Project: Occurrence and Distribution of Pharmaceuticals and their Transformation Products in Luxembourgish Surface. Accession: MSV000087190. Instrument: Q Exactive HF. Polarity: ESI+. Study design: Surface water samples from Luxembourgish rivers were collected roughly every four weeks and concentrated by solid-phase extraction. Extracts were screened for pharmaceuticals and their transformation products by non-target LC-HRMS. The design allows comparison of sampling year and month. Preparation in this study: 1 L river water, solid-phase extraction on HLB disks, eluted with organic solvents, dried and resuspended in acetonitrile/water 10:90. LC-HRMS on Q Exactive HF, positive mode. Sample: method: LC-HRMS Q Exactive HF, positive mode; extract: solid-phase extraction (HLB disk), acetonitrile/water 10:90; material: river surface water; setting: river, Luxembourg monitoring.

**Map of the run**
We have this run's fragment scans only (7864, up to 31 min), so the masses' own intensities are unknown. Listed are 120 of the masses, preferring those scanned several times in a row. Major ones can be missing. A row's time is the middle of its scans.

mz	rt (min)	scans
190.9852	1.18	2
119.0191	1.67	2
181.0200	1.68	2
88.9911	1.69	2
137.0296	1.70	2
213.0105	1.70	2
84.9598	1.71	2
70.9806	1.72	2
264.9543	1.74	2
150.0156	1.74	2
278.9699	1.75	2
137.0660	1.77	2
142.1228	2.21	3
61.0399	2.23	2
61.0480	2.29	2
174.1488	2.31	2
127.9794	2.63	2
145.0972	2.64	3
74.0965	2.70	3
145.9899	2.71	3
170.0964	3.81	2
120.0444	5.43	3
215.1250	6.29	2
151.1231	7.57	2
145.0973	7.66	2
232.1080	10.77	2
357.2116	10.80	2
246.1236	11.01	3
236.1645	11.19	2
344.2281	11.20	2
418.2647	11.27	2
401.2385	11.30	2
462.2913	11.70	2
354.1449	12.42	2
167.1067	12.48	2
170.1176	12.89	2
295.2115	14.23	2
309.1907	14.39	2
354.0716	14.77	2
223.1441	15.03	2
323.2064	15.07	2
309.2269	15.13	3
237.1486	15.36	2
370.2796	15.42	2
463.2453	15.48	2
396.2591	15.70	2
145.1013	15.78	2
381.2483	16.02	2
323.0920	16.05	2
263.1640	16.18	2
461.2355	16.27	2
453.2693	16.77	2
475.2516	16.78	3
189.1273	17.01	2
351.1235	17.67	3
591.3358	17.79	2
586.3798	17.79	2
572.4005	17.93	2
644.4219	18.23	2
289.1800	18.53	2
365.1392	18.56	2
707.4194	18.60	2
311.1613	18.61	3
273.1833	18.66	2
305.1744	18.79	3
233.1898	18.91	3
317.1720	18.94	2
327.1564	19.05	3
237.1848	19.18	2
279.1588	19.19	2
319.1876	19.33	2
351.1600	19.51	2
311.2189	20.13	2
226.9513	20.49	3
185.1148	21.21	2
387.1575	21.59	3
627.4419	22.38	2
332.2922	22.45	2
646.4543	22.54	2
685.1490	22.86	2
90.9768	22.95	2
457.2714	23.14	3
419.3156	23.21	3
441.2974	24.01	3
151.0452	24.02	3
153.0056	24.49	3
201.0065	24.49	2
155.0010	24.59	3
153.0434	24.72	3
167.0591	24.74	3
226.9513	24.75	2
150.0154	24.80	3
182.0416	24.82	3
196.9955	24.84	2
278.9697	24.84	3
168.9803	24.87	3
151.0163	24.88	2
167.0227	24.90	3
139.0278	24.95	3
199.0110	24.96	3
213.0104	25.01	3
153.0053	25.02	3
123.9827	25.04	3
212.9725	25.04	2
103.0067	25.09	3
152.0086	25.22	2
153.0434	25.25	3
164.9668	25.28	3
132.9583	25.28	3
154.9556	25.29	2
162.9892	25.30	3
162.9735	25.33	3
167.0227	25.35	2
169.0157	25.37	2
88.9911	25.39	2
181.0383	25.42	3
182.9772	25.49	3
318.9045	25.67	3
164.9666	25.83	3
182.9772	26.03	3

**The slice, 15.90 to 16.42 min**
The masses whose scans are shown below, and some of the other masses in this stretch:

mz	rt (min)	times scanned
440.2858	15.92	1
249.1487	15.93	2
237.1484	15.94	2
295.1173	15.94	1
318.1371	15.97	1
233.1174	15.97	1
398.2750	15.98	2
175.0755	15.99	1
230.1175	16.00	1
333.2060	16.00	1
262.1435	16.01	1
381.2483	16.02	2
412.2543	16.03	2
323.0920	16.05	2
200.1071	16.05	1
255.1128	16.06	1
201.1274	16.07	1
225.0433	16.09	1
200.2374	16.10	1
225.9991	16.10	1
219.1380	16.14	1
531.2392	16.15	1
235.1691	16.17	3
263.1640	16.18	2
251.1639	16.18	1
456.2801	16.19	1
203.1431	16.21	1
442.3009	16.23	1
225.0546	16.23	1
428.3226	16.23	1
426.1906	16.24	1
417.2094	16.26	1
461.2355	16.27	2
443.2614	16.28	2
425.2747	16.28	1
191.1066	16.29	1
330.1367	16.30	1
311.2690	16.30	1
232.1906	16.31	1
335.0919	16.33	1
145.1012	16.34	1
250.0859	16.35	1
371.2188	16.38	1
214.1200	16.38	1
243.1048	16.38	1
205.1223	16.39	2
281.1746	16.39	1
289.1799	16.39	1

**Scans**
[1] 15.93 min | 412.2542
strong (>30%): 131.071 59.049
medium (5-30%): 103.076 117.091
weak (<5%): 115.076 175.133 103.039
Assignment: C18H38NO9+; most likely C18H34O9 as [M+NH4]+. No structure assigned.
Assigned peaks:
- m/z 59.049 C3H7O+
- m/z 103.076 C5H11O2+
- m/z 117.091 C6H13O2+
- m/z 131.071 C6H11O3+

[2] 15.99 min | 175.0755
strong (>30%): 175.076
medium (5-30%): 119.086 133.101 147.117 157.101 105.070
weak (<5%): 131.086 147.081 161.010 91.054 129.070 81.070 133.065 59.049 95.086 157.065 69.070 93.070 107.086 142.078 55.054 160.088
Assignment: Ion formula C11H11O2+; adduct and structure open.
Assigned peaks:
- m/z 55.054 C4H7+
- m/z 59.049 C3H7O+
- m/z 91.054 C7H7+ (C4H4O2 lost)
- m/z 93.070 C7H9+ (C4H2O2 lost)
- m/z 105.070 C8H9+ (C3H2O2 lost)
- m/z 119.086 C9H11+ (C2O2 lost)
- m/z 129.070 C10H9+ (CH2O2 lost)
- m/z 131.086 C10H11+ (CO2 lost)
- m/z 133.065 C9H9O+ (C2H2O lost)
- m/z 147.081 C10H11O+ (CO lost)
- m/z 157.065 C11H9O+ (H2O lost)
- m/z 175.076 precursor

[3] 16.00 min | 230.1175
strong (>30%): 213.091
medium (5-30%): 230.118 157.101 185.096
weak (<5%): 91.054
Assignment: Ion formula C14H16NO2+; adduct and structure open.
Assigned peaks:
- m/z 157.101 C12H13+ (C2H3NO2 lost)
- m/z 185.096 C13H13O+ (CH3NO lost)
- m/z 213.091 C14H13O2+ (NH3 lost)
- m/z 230.118 precursor

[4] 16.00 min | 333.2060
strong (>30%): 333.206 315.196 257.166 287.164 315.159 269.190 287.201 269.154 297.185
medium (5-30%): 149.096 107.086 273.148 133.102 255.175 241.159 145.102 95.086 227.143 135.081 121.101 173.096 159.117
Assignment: Ion formula C20H29O4+; adduct and structure open.
Assigned peaks:
- m/z 95.086 C7H11+
- m/z 107.086 C8H11+
- m/z 121.101 C9H13+
- m/z 133.102 C10H13+
- m/z 135.081 C9H11O+
- m/z 145.102 C11H13+
- m/z 149.096 C10H13O+
- m/z 159.117 C12H15+
- m/z 173.096 C12H13O+
- m/z 227.143 C16H19O+
- m/z 241.159 C17H21O+ (C3H8O3 lost)
- m/z 255.175 C18H23O+ (C2H6O3 lost)
- m/z 269.154 C18H21O2+
- m/z 269.190 C19H25O+ (CH2O2 + H2O lost)
- m/z 273.148 C17H21O3+ (C3H8O lost)
- m/z 287.164 C18H23O3+ (C2H6O lost)
- m/z 287.201 C19H27O2+ (CH2O2 lost)
- m/z 297.185 C20H25O2+ (2 H2O lost)
- m/z 315.196 C20H27O3+ (H2O lost)
- m/z 333.206 precursor

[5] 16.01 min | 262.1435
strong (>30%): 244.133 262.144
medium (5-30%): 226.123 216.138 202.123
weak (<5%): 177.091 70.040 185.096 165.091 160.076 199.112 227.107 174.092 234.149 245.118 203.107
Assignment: C15H20NO3+; most likely C15H19NO3 as [M+H]+. No structure assigned.
Assigned peaks:
- m/z 177.091 C11H13O2+ (C4H7NO lost)
- m/z 202.123 C13H16NO+ (C2H4O2 lost)
- m/z 216.138 C14H18NO+ (CH2O2 lost)
- m/z 226.123 C15H16NO+ (2 H2O lost)
- m/z 244.133 C15H18NO2+ (H2O lost)
- m/z 262.144 precursor

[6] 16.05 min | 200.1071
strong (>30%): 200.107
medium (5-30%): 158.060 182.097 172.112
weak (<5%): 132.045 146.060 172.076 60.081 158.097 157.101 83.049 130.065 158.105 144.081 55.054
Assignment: Ion formula C13H14NO+; adduct and structure open.
Ranked candidates for C13H13NO [M+H]+:
- 17% 3-(3'-Methyl-2'-butenylidene)-2-indolinone, CC(C)=CC=C1C(=O)Nc2ccccc21
- 14% 2-(3-methylbut-2-enylidene)-1H-indol-3-one, CC(C)=CC=C1Nc2ccccc2C1=O
- 6% 7,7-dimethyl-1H-pyrano[2,3-g]indole, CC1(C)C=Cc2c(ccc3cc[nH]c23)O1
- 63% not listed
Assigned peaks:
- m/z 83.049 C5H7O+
- m/z 130.065 C9H8N+ (C4H6O lost)
- m/z 132.045 C8H6NO+ (C5H8 lost)
- m/z 146.060 C9H8NO+ (C4H6 lost)
- m/z 157.101 C12H13+ (HNCO lost)
- m/z 158.060 C10H8NO+ (C3H6 lost)
- m/z 158.097 C11H12N+ (C2H2O lost)
- m/z 172.076 C11H10NO+ (C2H4 lost)
- m/z 172.112 C12H14N+ (CO lost)
- m/z 182.097 C13H12N+ (H2O lost)
- m/z 200.107 precursor

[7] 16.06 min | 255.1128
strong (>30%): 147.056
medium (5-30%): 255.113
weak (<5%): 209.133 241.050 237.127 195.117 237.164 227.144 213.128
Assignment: Ion formula probably C15H15N2O2+.
Assigned peaks:
- m/z 147.056 C8H7N2O+
- m/z 255.113 precursor

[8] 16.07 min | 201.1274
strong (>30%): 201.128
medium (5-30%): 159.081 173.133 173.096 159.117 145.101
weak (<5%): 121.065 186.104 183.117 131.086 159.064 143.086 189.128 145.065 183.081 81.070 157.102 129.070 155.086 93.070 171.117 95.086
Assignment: Ion formula C14H17O+; adduct and structure open.
Assigned peaks:
- m/z 81.070 C6H9+
- m/z 93.070 C7H9+
- m/z 95.086 C7H11+
- m/z 121.065 C8H9O+ (C6H8 lost)
- m/z 129.070 C10H9+ (C4H8O lost)
- m/z 131.086 C10H11+ (C4H6O lost)
- m/z 143.086 C11H11+ (C3H6O lost)
- m/z 145.065 C10H9O+ (C4H8 lost)
- m/z 145.101 C11H13+ (C3H4O lost)
- m/z 155.086 C12H11+ (C2H6O lost)
- m/z 157.102 C12H13+ (C2H4O lost)
- m/z 159.081 C11H11O+ (C3H6 lost)
- m/z 159.117 C12H15+ (C2H2O lost)
- m/z 171.117 C13H15+ (CH2O lost)
- m/z 173.096 C12H13O+ (C2H4 lost)
- m/z 173.133 C13H17+ (CO lost)
- m/z 183.117 C14H15+ (H2O lost)
- m/z 186.104 C13H14O+•
- m/z 201.128 precursor

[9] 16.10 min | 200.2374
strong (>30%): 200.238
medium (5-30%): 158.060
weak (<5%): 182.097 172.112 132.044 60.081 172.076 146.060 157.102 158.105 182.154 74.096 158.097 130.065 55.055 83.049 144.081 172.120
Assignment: Ion formula C13H30N+; adduct and structure open.

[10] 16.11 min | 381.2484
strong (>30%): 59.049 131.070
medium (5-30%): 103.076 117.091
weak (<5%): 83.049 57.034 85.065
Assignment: C18H37O8+; most likely C18H36O8 as [M+H]+. No structure assigned. Class: Organooxygen compounds.
Ranked candidates for C18H36O8 [M+H]+:
- 18% CC(O)COC(C)COC(C)COC(C)COC(C)COC(C)C(=O)O (in silico)
- 5% CC(O)COC(C)COC(C)COC(C)C(=O)OC(C)COC(C)CO
- 3% CC(O)COC(C)COC(C)COC(C)COC(C)COCCC(=O)O
- 74% not listed
Assigned peaks:
- m/z 59.049 C3H7O+
- m/z 83.049 C5H7O+
- m/z 103.076 C5H11O2+
- m/z 117.091 C6H13O2+
- m/z 131.070 C6H11O3+

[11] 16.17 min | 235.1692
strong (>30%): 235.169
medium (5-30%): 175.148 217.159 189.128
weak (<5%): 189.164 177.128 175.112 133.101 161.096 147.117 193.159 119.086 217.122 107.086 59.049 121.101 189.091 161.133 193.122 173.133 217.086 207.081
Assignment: Ion formula C15H23O2+; adduct and structure open.
Assigned peaks:
- m/z 59.049 C3H7O+
- m/z 107.086 C8H11+
- m/z 119.086 C9H11+
- m/z 121.101 C9H13+
- m/z 133.101 C10H13+
- m/z 147.117 C11H15+ (C4H8O2 lost)
- m/z 161.096 C11H13O+ (C4H10O lost)
- m/z 161.133 C12H17+ (C3H6O2 lost)
- m/z 173.133 C13H17+ (C2H6O2 lost)
- m/z 175.112 C12H15O+ (C3H8O lost)
- m/z 175.148 C13H19+ (C2H4O2 lost)
- m/z 177.128 C12H17O+ (C3H6O lost)
- m/z 189.128 C13H17O+ (C2H6O lost)
- m/z 189.164 C14H21+ (CH2O2 lost)
- m/z 193.122 C12H17O2+ (C3H6 lost)
- m/z 193.159 C13H21O+ (C2H2O lost)
- m/z 217.159 C15H21O+ (H2O lost)
- m/z 235.169 precursor

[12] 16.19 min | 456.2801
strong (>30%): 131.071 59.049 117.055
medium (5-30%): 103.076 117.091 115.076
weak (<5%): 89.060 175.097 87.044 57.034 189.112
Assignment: C20H42NO10+; most likely C20H38O10 as [M+NH4]+. No structure assigned.
Assigned peaks:
- m/z 59.049 C3H7O+
- m/z 103.076 C5H11O2+
- m/z 115.076 C6H11O2+
- m/z 117.055 C5H9O3+
- m/z 117.091 C6H13O2+
- m/z 131.071 C6H11O3+

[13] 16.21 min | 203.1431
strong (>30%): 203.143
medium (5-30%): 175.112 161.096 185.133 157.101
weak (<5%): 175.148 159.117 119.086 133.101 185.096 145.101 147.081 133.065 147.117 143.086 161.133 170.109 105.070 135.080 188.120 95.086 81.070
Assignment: Ion formula C14H19O+; adduct and structure open.
Assigned peaks:
- m/z 81.070 C6H9+
- m/z 95.086 C7H11+
- m/z 105.070 C8H9+ (C6H10O lost)
- m/z 119.086 C9H11+ (C5H8O lost)
- m/z 133.065 C9H9O+ (C5H10 lost)
- m/z 133.101 C10H13+ (C4H6O lost)
- m/z 135.080 C9H11O+ (C5H8 lost)
- m/z 143.086 C11H11+ (C3H8O lost)
- m/z 145.101 C11H13+ (C3H6O lost)
- m/z 147.081 C10H11O+ (C4H8 lost)
- m/z 147.117 C11H15+ (C3H4O lost)
- m/z 157.101 C12H13+ (C2H6O lost)
- m/z 159.117 C12H15+ (C2H4O lost)
- m/z 161.096 C11H13O+ (C3H6 lost)
- m/z 161.133 C12H17+ (C2H2O lost)
- m/z 170.109 C13H14+•
- m/z 175.112 C12H15O+ (C2H4 lost)
- m/z 175.148 C13H19+ (CO lost)
- m/z 185.133 C14H17+ (H2O lost)
- m/z 203.143 precursor

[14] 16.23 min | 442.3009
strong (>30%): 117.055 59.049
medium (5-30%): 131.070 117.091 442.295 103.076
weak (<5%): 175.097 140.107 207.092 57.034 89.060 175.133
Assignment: C20H44NO9+; most likely C20H40O9 as [M+NH4]+. No structure assigned.
Assigned peaks:
- m/z 59.049 C3H7O+
- m/z 103.076 C5H11O2+
- m/z 117.055 C5H9O3+
- m/z 117.091 C6H13O2+
- m/z 131.070 C6H11O3+
- m/z 175.097 C8H15O4+

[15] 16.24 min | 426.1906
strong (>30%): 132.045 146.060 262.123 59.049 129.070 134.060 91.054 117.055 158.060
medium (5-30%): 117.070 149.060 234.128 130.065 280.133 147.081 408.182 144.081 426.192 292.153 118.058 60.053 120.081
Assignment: Ion formula probably C24H28NO6+.
Assigned peaks:
- m/z 59.049 C3H7O+
- m/z 91.054 C7H7+
- m/z 117.055 C5H9O3+
- m/z 117.070 C9H9+
- m/z 120.081 C8H10N+
- m/z 129.070 C10H9+
- m/z 130.065 C9H8N+
- m/z 132.045 C8H6NO+
- m/z 134.060 C8H8NO+
- m/z 144.081 C10H10N+
- m/z 146.060 C9H8NO+
- m/z 147.081 C10H11O+
- m/z 149.060 C9H9O2+
- m/z 158.060 C10H8NO+
- m/z 234.128 C17H16N+
- m/z 262.123 C18H16NO+
- m/z 408.182 C24H26NO5+ (H2O lost)
- m/z 426.192 precursor

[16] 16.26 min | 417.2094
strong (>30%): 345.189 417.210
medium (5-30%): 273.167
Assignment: C18H34NaO9+; most likely C18H34O9 as [M+Na]+. No structure assigned. Class: Carboxylic acids and derivatives.
Ranked candidates for C18H34O9 [M+Na]+:
- 15% O=C(O)CCOCCCOCCCOCCCOCCCOCCC(=O)O (in silico)
- 8% C=CCOCCOCCOCCOCCOCCOCCOCCC(=O)O
- 77% not listed
Assigned peaks:
- m/z 273.167 C12H26NaO5+
- m/z 345.189 C15H30NaO7+ (C3H4O2 lost)
- m/z 417.210 precursor

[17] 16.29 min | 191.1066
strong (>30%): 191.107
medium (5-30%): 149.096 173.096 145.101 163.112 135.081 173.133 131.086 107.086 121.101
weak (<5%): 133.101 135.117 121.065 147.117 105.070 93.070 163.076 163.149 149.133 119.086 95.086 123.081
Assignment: Ion formula C12H15O2+; adduct and structure open.
Assigned peaks:
- m/z 93.070 C7H9+ (C5H6O2 lost)
- m/z 95.086 C7H11+ (C5H4O2 lost)
- m/z 105.070 C8H9+ (C4H6O2 lost)
- m/z 107.086 C8H11+ (C4H4O2 lost)
- m/z 119.086 C9H11+ (C3H4O2 lost)
- m/z 121.065 C8H9O+ (C4H6O lost)
- m/z 121.101 C9H13+ (C3H2O2 lost)
- m/z 123.081 C8H11O+ (C4H4O lost)
- m/z 131.086 C10H11+ (C2H4O2 lost)
- m/z 133.101 C10H13+ (C2H2O2 lost)
- m/z 135.081 C9H11O+ (C3H4O lost)
- m/z 135.117 C10H15+ (C2O2 lost)
- m/z 145.101 C11H13+ (CH2O2 lost)
- m/z 147.117 C11H15+ (CO2 lost)
- m/z 149.096 C10H13O+ (C2H2O lost)
- m/z 163.076 C10H11O2+ (C2H4 lost)
- m/z 163.112 C11H15O+ (CO lost)
- m/z 173.096 C12H13O+ (H2O lost)
- m/z 191.107 precursor

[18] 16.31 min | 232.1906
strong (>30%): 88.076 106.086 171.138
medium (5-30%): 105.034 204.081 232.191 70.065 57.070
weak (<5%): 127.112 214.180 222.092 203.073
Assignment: Ion formula C12H26NO3+; adduct and structure open. Class: Fatty Acyls.
Assigned peaks:
- m/z 57.070 C4H9+
- m/z 70.065 C4H8N+
- m/z 88.076 C4H10NO+
- m/z 106.086 C4H12NO2+
- m/z 127.112 C8H15O+
- m/z 171.138 C10H19O2+ (C2H7NO lost)
- m/z 232.191 precursor

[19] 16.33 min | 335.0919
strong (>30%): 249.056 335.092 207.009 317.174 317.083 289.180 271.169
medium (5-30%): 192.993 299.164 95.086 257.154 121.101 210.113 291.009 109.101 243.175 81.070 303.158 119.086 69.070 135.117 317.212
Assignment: Ion formula C15H20NaO5S+; adduct and structure open. This ion alone may not settle the call.
Assigned peaks:
- m/z 69.070 C5H9+
- m/z 81.070 C6H9+
- m/z 95.086 C7H11+
- m/z 109.101 C8H13+
- m/z 119.086 C9H11+
- m/z 121.101 C9H13+
- m/z 135.117 C10H15+
- m/z 192.993 C7H6NaO3S+
- m/z 207.009 C8H8NaO3S+
- m/z 249.056 C11H14NaO3S+ (C4H6O2 lost)
- m/z 317.083 C15H18NaO4S+ (H2O lost)
- m/z 335.092 precursor

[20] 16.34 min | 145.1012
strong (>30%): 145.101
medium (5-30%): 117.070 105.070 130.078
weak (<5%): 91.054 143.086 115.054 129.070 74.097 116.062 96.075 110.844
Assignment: Ion formula C11H13+; adduct and structure open.
Assigned peaks:
- m/z 91.054 C7H7+ (C4H6 lost)
- m/z 105.070 C8H9+ (C3H4 lost)
- m/z 115.054 C9H7+ (C2H6 lost)
- m/z 117.070 C9H9+ (C2H4 lost)
- m/z 129.070 C10H9+ (CH4 lost)
- m/z 130.078 C10H10+•
- m/z 145.101 precursor

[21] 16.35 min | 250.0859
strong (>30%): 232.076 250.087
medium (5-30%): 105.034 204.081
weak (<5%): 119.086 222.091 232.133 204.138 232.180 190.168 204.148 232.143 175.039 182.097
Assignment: C16H12NO2+; most likely C16H11NO2 as [M+H]+. No structure assigned.
Ranked candidates for C16H11NO2 [M+H]+:
- 40% 2-Cyano-3,3-diphenylacrylic acid, N#CC(C(=O)O)=C(c1ccccc1)c1ccccc1
- 60% not listed
Assigned peaks:
- m/z 105.034 C7H5O+
- m/z 204.081 C15H10N+ (CH2O2 lost)
- m/z 222.091 C15H12NO+ (CO lost)
- m/z 232.076 C16H10NO+ (H2O lost)
- m/z 250.087 precursor

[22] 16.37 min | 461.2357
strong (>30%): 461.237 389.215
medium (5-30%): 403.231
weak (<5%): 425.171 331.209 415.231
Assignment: Elutes with scan 12, and the two masses fit one molecule, C20H38O10, as [M+NH4]+ there and [M+Na]+ here. The ion is then C20H38NaO10+.
Ranked candidates for C20H38O10 [M+Na]+:
- 12% CC(COC(C)COC(C)COC(C)COC(C)COC(C)C(=O)O)OCC(=O)O (in silico)
- 7% C=CCOCCOCCOCCOCCOCCOCCOCCOCCC(=O)O
- 81% not listed
Assigned peaks:
- m/z 389.215 C17H34NaO8+ (C3H4O2 lost)
- m/z 403.231 C18H36NaO8+ (C2H2O2 lost)
- m/z 461.237 precursor

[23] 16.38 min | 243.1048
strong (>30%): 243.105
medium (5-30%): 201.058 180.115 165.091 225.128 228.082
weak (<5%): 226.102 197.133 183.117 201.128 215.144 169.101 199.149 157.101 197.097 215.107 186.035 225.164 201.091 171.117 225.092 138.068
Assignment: Candidate ion formulas, none certain: C12H19O3S+ 0.44. Mass differences fit C3H6 to 201.058.

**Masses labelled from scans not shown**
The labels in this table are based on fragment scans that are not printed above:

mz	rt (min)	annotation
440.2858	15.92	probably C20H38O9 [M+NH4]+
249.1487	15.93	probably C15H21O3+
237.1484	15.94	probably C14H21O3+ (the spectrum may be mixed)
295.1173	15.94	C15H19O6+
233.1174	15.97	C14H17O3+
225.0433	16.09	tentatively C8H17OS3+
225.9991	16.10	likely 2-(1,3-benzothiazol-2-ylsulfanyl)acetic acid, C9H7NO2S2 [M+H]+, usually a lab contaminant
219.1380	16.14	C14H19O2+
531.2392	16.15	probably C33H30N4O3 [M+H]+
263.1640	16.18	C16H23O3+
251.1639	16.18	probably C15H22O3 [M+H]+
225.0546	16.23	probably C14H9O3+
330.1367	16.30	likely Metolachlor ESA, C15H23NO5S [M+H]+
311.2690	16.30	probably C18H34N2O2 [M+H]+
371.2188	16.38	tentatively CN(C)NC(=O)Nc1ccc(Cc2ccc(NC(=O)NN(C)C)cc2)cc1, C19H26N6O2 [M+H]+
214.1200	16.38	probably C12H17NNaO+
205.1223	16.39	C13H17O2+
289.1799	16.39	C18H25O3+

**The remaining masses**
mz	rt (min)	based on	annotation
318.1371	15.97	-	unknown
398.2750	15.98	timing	probably [M+NH4]+ of the molecule that gives 381.2483 (C18H36O8)
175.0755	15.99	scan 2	C11H11O2+
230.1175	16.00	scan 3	C14H16NO2+
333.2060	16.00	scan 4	C20H29O4+
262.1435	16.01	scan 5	probably C15H19NO3 [M+H]+
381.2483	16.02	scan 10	probably C18H36O8 [M+H]+
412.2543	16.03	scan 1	probably C18H34O9 [M+NH4]+
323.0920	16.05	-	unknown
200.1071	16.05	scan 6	C13H14NO+
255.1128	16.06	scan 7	tentatively C15H15N2O2+
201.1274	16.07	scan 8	C14H17O+
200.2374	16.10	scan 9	probably C13H30N+
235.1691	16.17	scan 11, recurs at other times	C15H23O2+ (perhaps background, or a peak's tail)
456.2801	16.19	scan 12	probably C20H38O10 [M+NH4]+
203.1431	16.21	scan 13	C14H19O+
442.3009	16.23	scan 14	probably C20H40O9 [M+NH4]+
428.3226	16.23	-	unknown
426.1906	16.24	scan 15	tentatively C24H28NO6+
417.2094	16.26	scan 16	probably C18H34O9 [M+Na]+
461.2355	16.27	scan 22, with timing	probably [M+Na]+ of the molecule that gives 456.2801 (C20H38O10)
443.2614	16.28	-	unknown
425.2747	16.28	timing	probably [M+H]+ of the molecule that gives 442.3009 (C20H40O9)
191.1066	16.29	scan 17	C12H15O2+
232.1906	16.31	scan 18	C12H26NO3+
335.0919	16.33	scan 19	probably C15H20NaO5S+
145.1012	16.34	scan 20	C11H13+
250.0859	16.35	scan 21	probably C16H11NO2 [M+H]+
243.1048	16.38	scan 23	unknown
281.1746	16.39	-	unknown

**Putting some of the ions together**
- At 16.02 min, 2 masses probably come from one molecule, C18H36O8: 381.2483 [M+H]+ and 398.2750 [M+NH4]+.
- At 16.19 min, 2 masses probably come from one molecule, C20H38O10: 456.2801 [M+NH4]+ and 461.2355 [M+Na]+.
- At 16.23 min, 2 masses probably come from one molecule, C20H40O9: 442.3009 [M+NH4]+ and 425.2747 [M+H]+.